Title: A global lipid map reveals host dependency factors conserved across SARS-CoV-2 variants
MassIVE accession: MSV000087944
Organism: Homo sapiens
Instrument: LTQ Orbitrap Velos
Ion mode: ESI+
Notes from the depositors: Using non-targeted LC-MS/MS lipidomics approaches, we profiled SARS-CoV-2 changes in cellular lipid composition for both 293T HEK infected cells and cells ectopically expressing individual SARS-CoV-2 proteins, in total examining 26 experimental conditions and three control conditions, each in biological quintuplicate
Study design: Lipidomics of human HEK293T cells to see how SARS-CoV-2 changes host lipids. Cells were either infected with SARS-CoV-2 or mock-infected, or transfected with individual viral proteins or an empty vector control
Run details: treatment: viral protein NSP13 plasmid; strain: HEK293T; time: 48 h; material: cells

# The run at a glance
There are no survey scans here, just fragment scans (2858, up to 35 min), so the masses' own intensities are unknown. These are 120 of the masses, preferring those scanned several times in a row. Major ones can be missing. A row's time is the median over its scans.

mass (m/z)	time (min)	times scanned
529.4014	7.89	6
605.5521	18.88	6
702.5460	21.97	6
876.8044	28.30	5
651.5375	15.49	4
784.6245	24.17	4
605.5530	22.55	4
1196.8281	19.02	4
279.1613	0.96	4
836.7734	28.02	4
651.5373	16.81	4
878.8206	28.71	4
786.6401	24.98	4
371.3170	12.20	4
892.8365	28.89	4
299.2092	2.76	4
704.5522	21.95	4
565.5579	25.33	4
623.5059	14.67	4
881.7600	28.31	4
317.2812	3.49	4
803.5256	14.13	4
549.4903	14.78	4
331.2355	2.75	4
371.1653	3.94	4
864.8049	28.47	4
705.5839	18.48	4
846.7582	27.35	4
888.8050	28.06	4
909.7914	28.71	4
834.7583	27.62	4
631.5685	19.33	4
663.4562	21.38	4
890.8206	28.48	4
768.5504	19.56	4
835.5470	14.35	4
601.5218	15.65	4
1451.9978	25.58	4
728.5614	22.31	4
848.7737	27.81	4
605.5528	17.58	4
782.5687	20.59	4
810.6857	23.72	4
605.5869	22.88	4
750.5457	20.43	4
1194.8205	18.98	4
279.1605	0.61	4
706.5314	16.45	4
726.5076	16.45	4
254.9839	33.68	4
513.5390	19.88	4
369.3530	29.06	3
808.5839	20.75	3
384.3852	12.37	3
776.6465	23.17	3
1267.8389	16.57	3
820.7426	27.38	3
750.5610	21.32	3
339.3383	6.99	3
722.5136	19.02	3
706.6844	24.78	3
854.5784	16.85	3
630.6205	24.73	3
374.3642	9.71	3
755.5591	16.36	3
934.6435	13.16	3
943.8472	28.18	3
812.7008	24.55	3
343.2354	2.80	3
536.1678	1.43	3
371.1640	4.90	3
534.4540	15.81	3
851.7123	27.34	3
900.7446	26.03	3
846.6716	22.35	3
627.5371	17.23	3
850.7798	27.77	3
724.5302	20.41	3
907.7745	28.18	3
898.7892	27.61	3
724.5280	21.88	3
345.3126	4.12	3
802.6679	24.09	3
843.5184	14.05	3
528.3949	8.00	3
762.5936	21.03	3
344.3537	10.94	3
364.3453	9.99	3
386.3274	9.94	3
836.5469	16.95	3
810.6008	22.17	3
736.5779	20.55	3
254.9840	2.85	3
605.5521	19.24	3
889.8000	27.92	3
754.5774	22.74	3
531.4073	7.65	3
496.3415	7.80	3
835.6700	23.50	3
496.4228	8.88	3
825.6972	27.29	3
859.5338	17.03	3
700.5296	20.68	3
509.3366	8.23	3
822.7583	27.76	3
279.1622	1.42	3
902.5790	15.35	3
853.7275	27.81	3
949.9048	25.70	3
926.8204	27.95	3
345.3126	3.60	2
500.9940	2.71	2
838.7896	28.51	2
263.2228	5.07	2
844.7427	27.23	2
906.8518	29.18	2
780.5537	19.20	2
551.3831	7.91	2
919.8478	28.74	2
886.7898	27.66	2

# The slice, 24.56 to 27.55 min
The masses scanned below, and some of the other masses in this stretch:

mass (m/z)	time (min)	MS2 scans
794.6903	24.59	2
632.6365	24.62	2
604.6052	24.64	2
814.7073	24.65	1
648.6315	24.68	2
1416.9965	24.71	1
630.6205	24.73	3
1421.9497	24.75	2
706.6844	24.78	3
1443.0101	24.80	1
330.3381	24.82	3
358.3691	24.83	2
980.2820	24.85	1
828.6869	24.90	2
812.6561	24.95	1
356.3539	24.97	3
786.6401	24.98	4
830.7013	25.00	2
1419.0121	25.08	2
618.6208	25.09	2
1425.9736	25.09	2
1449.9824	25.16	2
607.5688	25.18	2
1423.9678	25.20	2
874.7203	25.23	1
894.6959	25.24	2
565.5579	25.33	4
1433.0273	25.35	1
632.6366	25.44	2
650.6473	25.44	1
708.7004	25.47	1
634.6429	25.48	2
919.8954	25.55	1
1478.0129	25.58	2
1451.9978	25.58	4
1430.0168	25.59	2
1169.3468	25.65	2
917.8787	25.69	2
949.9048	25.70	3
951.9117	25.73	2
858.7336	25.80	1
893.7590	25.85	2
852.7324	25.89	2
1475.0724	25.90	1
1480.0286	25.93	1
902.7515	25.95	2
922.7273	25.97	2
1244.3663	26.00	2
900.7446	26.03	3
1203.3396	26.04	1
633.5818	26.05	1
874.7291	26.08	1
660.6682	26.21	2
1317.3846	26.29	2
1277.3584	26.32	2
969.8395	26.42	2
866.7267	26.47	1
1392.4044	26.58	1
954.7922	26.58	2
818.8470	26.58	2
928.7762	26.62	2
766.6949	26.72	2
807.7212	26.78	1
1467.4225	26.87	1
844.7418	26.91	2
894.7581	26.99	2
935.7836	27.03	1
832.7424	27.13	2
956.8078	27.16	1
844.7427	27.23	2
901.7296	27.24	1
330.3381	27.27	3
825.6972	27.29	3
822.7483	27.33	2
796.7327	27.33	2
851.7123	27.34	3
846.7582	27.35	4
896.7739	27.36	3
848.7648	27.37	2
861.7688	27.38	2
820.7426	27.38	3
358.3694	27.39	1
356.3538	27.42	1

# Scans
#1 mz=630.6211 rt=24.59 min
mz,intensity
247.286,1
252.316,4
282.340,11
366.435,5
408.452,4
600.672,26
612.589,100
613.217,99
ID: Best ion formula, uncertain: C42H80NO2+. A better scan would help confirm this. Some main peaks are unassigned, so the spectrum may be mixed.

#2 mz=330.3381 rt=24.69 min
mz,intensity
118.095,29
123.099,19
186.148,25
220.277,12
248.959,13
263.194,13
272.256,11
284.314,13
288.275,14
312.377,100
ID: Best ion formula, uncertain: C20H44NO2+. Some main peaks are unassigned, so the spectrum may be mixed.

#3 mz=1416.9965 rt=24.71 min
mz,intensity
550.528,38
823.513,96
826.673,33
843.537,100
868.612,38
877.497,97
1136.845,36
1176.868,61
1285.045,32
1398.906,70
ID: Best ion formula, uncertain: C77H144NO17P2+. Some main peaks are unassigned, so the spectrum may be mixed.

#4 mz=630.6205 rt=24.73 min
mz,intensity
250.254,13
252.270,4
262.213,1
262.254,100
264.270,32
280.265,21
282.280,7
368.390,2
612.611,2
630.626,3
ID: Cer 42:2;O2, C42H81NO3, [M+H-H2O]+; ceramide by its class-specific fragments. Sum composition; the individual chains are not resolved.
Annotated peaks: 630.626 precursor | 282.280 C18H36NO+ | 280.265 C18H34NO+ | 264.270 C18H34N+ | 262.254 C18H32N+ | 252.270 C17H34N+ | 250.254 C17H32N+

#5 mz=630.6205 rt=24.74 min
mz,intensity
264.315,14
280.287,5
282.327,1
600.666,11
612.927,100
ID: Likely inorganic or metal-containing ion. Estimated probability 0.80.

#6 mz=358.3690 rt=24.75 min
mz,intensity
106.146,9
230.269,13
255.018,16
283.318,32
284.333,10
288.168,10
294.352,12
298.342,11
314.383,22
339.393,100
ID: Best ion formula, uncertain: C22H48NO2+.

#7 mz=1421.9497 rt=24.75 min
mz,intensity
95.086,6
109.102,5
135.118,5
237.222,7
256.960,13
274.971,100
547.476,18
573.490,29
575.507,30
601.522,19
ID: Tentatively the lipid CL 68:5 (C77H140O17P2, [M+Na]+). Another ion of the same compound would help confirm this. Estimated probability 0.54.
Annotated peaks: 274.971 C3H10NaO9P2+ | 256.960 C3H8NaO8P2+ | 237.222 C16H29O+ | 135.118 C10H15+ | 109.102 C8H13+ | 95.086 C7H11+

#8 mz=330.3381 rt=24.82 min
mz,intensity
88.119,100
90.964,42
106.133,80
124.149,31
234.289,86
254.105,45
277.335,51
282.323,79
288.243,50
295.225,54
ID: Best ion formula, uncertain: C20H44NO2+. Some main peaks are unassigned, so the spectrum may be mixed.

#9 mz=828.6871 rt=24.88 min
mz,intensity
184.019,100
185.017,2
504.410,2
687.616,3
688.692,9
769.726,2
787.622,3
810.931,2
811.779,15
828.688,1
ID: Best ion formula, uncertain: C48H95NO7P+. A better scan would help confirm this. Some main peaks are unassigned, so the spectrum may be mixed.

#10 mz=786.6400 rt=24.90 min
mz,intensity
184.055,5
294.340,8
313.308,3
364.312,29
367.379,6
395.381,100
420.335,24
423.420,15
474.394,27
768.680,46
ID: Best ion formula, uncertain: C45H89NO7P+. Estimated probability 0.85. Likely class: Glycerophospholipids. A better scan would help confirm this.

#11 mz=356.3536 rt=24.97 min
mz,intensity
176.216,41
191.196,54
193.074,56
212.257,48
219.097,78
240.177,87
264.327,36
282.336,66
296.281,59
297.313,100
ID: The ion is C22H46NO2+. Some main peaks are unassigned, so the spectrum may be mixed.

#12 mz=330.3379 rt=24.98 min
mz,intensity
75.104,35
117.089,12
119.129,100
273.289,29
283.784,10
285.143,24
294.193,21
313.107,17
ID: C20H44NO2+; most likely C20H40O2 as [M+NH4]+. No structure assigned. Some main peaks are unassigned, so the spectrum may be mixed.

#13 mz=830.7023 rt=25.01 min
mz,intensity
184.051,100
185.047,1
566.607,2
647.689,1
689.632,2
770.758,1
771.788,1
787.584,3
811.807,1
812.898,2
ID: Best ion formula, uncertain: C48H97NO7P+. A better scan would help confirm this. Estimated probability 0.72.

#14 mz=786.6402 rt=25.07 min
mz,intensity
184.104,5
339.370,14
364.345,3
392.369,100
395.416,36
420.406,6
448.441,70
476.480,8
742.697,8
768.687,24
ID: The ion is C45H89NO7P+. A better scan would help confirm this.

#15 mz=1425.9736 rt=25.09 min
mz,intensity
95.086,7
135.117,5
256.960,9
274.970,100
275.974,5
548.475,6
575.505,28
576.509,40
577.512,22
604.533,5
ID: Best ion formula, uncertain: C77H142NaO17P2+. The selected precursor is its M+2 isotope peak. Estimated probability 0.69.

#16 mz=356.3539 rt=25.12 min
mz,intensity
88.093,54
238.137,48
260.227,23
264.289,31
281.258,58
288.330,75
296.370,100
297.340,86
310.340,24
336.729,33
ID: Best ion formula, uncertain: C22H46NO2+. Some main peaks are unassigned, so the spectrum may be mixed.

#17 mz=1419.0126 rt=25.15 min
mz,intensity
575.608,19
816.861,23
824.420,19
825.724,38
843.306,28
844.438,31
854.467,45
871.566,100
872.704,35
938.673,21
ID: Best ion formula, uncertain: C77H146NO17P2+. A better scan would help confirm this. Some main peaks are unassigned, so the spectrum may be mixed.

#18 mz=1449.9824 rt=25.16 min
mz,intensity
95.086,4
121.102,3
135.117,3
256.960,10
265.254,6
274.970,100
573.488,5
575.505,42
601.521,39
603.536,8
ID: Best ion formula, uncertain: C79H144NaO17P2+. Estimated probability 0.64.
Annotated peaks: 274.970 C3H10NaO9P2+ | 265.254 C18H33O+ | 256.960 C3H8NaO8P2+ | 95.086 C7H11+

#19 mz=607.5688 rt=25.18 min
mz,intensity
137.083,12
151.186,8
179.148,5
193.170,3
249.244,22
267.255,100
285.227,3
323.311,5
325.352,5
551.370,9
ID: The ion is C39H75O4+. A better scan would help confirm this. Some main peaks are unassigned, so the spectrum may be mixed.

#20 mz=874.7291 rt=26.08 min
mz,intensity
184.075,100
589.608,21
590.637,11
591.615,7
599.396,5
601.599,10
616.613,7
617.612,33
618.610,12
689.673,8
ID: Lipid: PC 42:0 (C50H100NO8P, [M+H]+).

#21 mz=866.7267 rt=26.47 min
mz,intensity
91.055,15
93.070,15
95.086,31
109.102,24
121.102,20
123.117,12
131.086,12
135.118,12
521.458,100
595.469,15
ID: [M+NH4]+ of TG 52:7, C55H92O6 (rule-based lipid annotation). Sum composition; the individual chains are not resolved.
Annotated peaks: 521.458 C33H61O4+ | 135.118 C10H15+ | 131.086 C10H11+ | 123.117 C9H15+ | 121.102 C9H13+ | 109.102 C8H13+ | 95.086 C7H11+ | 93.070 C7H9+ | 91.055 C7H7+

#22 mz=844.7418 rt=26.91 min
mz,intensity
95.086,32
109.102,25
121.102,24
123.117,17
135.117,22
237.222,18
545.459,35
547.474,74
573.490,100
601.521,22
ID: triacylglycerol; TG 50:4; C53H94O6; [M+NH4]+. Sum composition; the individual chains are not resolved.
Annotated peaks: 601.521 C39H69O4+ | 573.490 C37H65O4+ | 547.474 C35H63O4+ | 545.459 C35H61O4+ | 237.222 C16H29O+ | 135.117 C10H15+ | 123.117 C9H15+ | 121.102 C9H13+ | 109.102 C8H13+ | 95.086 C7H11+

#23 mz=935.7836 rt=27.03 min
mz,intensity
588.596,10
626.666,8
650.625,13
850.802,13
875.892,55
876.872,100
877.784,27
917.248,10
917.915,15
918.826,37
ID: Best ion formula, uncertain: C59H103N2O6+. Another ion of the same compound would help confirm this.

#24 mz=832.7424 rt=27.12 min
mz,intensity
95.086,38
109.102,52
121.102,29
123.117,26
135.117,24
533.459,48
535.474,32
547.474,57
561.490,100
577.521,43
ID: triacylglycerol; TG 49:3; C52H94O6; [M+NH4]+.
Annotated peaks: 577.521 C37H69O4+ | 561.490 C36H65O4+ | 547.474 C35H63O4+ | 535.474 C34H63O4+ | 533.459 C34H61O4+ | 135.117 C10H15+ | 123.117 C9H15+ | 121.102 C9H13+ | 109.102 C8H13+ | 95.086 C7H11+

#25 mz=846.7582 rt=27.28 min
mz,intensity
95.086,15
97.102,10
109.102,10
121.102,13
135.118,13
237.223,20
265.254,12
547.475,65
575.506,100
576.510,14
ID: Lipid: TG 50:3 (C53H96O6, [M+NH4]+).
Annotated peaks: 575.506 C37H67O4+ | 547.475 C35H63O4+ | 265.254 C18H33O+ | 237.223 C16H29O+ | 135.118 C10H15+ | 121.102 C9H13+ | 109.102 C8H13+ | 97.102 C7H13+ | 95.086 C7H11+

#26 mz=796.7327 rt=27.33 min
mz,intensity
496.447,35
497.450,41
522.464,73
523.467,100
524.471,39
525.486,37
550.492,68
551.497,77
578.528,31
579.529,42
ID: Best ion formula, uncertain: C49H96NO6+. The selected precursor is its M+2 isotope peak.

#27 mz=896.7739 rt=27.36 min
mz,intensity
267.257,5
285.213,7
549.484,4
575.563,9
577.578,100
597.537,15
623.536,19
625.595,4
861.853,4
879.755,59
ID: Best ion formula, uncertain: C57H102NO6+.

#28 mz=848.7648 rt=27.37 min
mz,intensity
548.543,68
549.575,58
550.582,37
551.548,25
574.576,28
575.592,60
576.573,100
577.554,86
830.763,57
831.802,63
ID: Best ion formula, uncertain: C53H100NO6+. The selected precursor is its M+2 isotope peak.

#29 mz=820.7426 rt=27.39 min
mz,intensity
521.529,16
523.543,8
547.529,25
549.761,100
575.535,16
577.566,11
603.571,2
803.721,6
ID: The ion is C51H98NO6+. A better scan would help confirm this. Some main peaks are unassigned, so the spectrum may be mixed.

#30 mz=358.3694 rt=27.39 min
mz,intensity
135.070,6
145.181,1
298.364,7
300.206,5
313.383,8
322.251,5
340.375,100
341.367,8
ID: Best ion formula, uncertain: C22H48NO2+.

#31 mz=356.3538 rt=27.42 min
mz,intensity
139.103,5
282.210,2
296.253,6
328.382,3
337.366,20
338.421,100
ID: The ion is C22H46NO2+. Some main peaks are unassigned, so the spectrum may be mixed.

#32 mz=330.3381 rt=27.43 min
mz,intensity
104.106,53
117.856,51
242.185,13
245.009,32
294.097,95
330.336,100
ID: Best ion formula, uncertain: C20H44NO2+. Some main peaks are unassigned, so the spectrum may be mixed.

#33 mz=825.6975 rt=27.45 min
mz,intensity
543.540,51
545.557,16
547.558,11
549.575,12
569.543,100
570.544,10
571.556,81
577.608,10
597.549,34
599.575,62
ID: The ion is C51H94NaO6+. A better scan would help confirm this.

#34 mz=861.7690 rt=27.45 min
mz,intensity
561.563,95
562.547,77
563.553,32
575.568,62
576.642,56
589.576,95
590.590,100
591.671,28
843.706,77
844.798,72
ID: Best ion formula, uncertain: C53H101N2O6+. Another ion of the same compound would help confirm this. Estimated probability 0.86.
Annotated peaks: 590.590 C39H76NO2+ | 561.563 C38H73O2+

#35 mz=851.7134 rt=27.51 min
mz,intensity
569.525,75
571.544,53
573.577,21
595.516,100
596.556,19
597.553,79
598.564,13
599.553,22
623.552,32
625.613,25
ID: This mass peaks at the same time as that of scan 25, and the two masses fit one molecule, C53H96O6, as [M+NH4]+ there and [M+Na]+ here. So this ion is probably C53H96NaO6+.

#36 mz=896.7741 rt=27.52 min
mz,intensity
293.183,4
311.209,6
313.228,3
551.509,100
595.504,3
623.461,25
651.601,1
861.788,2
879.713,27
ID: The ion is C57H102NO6+. Estimated probability 0.98. Likely class: Glycerolipids. A better scan would help confirm this.
Annotated peaks: 551.509 C38H65NO+•

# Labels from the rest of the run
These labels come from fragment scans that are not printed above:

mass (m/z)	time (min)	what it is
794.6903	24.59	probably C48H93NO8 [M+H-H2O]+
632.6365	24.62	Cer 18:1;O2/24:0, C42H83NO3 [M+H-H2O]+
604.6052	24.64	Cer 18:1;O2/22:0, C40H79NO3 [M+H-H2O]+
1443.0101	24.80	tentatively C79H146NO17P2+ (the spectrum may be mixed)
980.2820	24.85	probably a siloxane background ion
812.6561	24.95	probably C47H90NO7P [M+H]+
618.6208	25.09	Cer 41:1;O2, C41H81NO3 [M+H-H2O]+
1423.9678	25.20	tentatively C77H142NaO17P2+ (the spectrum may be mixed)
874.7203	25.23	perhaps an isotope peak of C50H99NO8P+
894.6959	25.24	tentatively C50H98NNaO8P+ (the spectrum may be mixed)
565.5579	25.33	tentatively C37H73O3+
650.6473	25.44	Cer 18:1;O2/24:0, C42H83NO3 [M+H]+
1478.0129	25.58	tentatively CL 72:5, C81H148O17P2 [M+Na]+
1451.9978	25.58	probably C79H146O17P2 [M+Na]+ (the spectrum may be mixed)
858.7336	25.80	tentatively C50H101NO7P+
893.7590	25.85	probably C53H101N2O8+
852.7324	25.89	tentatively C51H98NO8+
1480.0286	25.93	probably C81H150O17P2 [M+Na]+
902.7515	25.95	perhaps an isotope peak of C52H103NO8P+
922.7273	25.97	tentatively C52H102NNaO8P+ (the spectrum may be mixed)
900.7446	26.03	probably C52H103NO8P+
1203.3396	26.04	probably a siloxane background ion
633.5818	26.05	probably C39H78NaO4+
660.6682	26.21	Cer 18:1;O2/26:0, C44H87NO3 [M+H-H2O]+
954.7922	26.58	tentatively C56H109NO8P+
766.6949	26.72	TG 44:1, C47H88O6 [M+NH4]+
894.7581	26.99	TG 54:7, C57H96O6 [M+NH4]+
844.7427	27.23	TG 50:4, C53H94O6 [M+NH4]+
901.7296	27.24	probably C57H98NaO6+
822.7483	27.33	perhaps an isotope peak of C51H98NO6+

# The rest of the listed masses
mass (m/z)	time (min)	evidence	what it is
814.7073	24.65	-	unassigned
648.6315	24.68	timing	probably [M+H]+ of the molecule that gives 630.6205 (Cer 42:2;O2)
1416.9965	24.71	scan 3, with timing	probably [M+NH4]+ of the molecule that gives 1421.9497 (tentatively CL 68:5)
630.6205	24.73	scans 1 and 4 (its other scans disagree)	Cer 42:2;O2, C42H81NO3 [M+H-H2O]+
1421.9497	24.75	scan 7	tentatively CL 68:5, C77H140O17P2 [M+Na]+
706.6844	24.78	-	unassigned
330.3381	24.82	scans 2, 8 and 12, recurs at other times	probably C20H40O2 [M+NH4]+ (the spectrum may be mixed) (perhaps background, or a peak's tail)
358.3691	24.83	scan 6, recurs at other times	tentatively C22H48NO2+ (perhaps background, or a peak's tail)
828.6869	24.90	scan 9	tentatively C48H95NO7P+ (the spectrum may be mixed)
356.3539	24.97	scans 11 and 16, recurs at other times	probably C22H46NO2+ (the spectrum may be mixed) (perhaps background, or a peak's tail)
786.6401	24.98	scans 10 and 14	tentatively C45H89NO7P+
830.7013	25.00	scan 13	tentatively C48H97NO7P+
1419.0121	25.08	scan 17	tentatively C77H146NO17P2+ (the spectrum may be mixed)
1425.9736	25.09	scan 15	perhaps an isotope peak of C77H142NaO17P2+
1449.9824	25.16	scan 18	tentatively C79H144NaO17P2+
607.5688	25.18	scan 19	probably C39H75O4+ (the spectrum may be mixed)
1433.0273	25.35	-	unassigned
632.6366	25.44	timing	probably [M+H-H2O]+ of the molecule that gives 650.6473 (Cer 18:1;O2/24:0)
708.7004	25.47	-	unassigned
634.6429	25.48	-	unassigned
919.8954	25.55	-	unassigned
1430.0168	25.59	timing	probably [M+H]+ of the molecule that gives 1451.9978 (C79H146O17P2)
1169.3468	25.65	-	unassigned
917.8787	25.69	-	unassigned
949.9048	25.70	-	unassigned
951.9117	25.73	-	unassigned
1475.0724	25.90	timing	probably [M+NH4]+ of the molecule that gives 1480.0286 (C81H150O17P2)
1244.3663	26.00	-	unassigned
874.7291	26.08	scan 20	PC 42:0, C50H100NO8P [M+H]+
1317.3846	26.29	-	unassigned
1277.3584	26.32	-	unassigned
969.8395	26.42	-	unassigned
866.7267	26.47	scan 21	TG 52:7, C55H92O6 [M+NH4]+
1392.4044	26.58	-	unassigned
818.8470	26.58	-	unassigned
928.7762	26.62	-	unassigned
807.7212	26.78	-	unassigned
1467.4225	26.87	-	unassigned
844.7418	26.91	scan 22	TG 50:4, C53H94O6 [M+NH4]+
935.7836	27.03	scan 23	tentatively C59H103N2O6+
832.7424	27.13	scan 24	TG 49:3, C52H94O6 [M+NH4]+
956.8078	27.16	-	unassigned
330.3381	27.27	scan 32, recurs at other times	tentatively C20H44NO2+ (the spectrum may be mixed) (perhaps background, or a peak's tail)
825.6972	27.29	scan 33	probably C51H94NaO6+
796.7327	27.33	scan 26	perhaps an isotope peak of C49H96NO6+
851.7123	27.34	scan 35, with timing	probably [M+Na]+ of the molecule that gives 846.7582 (TG 50:3)
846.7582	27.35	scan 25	TG 50:3, C53H96O6 [M+NH4]+
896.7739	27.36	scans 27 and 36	tentatively C57H102NO6+
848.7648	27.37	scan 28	perhaps an isotope peak of C53H100NO6+
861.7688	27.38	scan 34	tentatively C53H101N2O6+
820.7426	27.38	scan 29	probably C51H98NO6+ (the spectrum may be mixed)
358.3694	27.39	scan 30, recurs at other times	tentatively C22H48NO2+ (perhaps background, or a peak's tail)
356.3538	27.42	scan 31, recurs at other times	probably C22H46NO2+ (the spectrum may be mixed) (perhaps background, or a peak's tail)

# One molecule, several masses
- At 24.73 min, 2 masses probably come from one molecule, Cer 42:2;O2 (C42H81NO3): 630.6205 [M+H-H2O]+ and 648.6315 [M+H]+.
- At 24.75 min, 2 masses probably come from one molecule, tentatively CL 68:5 (C77H140O17P2): 1421.9497 [M+Na]+ and 1416.9965 [M+NH4]+.
- At 25.44 min, 2 masses probably come from one molecule, Cer 18:1;O2/24:0 (C42H83NO3): 650.6473 [M+H]+ and 632.6366 [M+H-H2O]+.
- At 25.58 min, 2 masses probably come from one molecule, C79H146O17P2: 1451.9978 [M+Na]+ and 1430.0168 [M+H]+.
- At 25.93 min, 2 masses probably come from one molecule, C81H150O17P2: 1480.0286 [M+Na]+ and 1475.0724 [M+NH4]+.
- At 27.35 min, 2 masses probably come from one molecule, TG 50:3 (C53H96O6): 846.7582 [M+NH4]+ and 851.7123 [M+Na]+.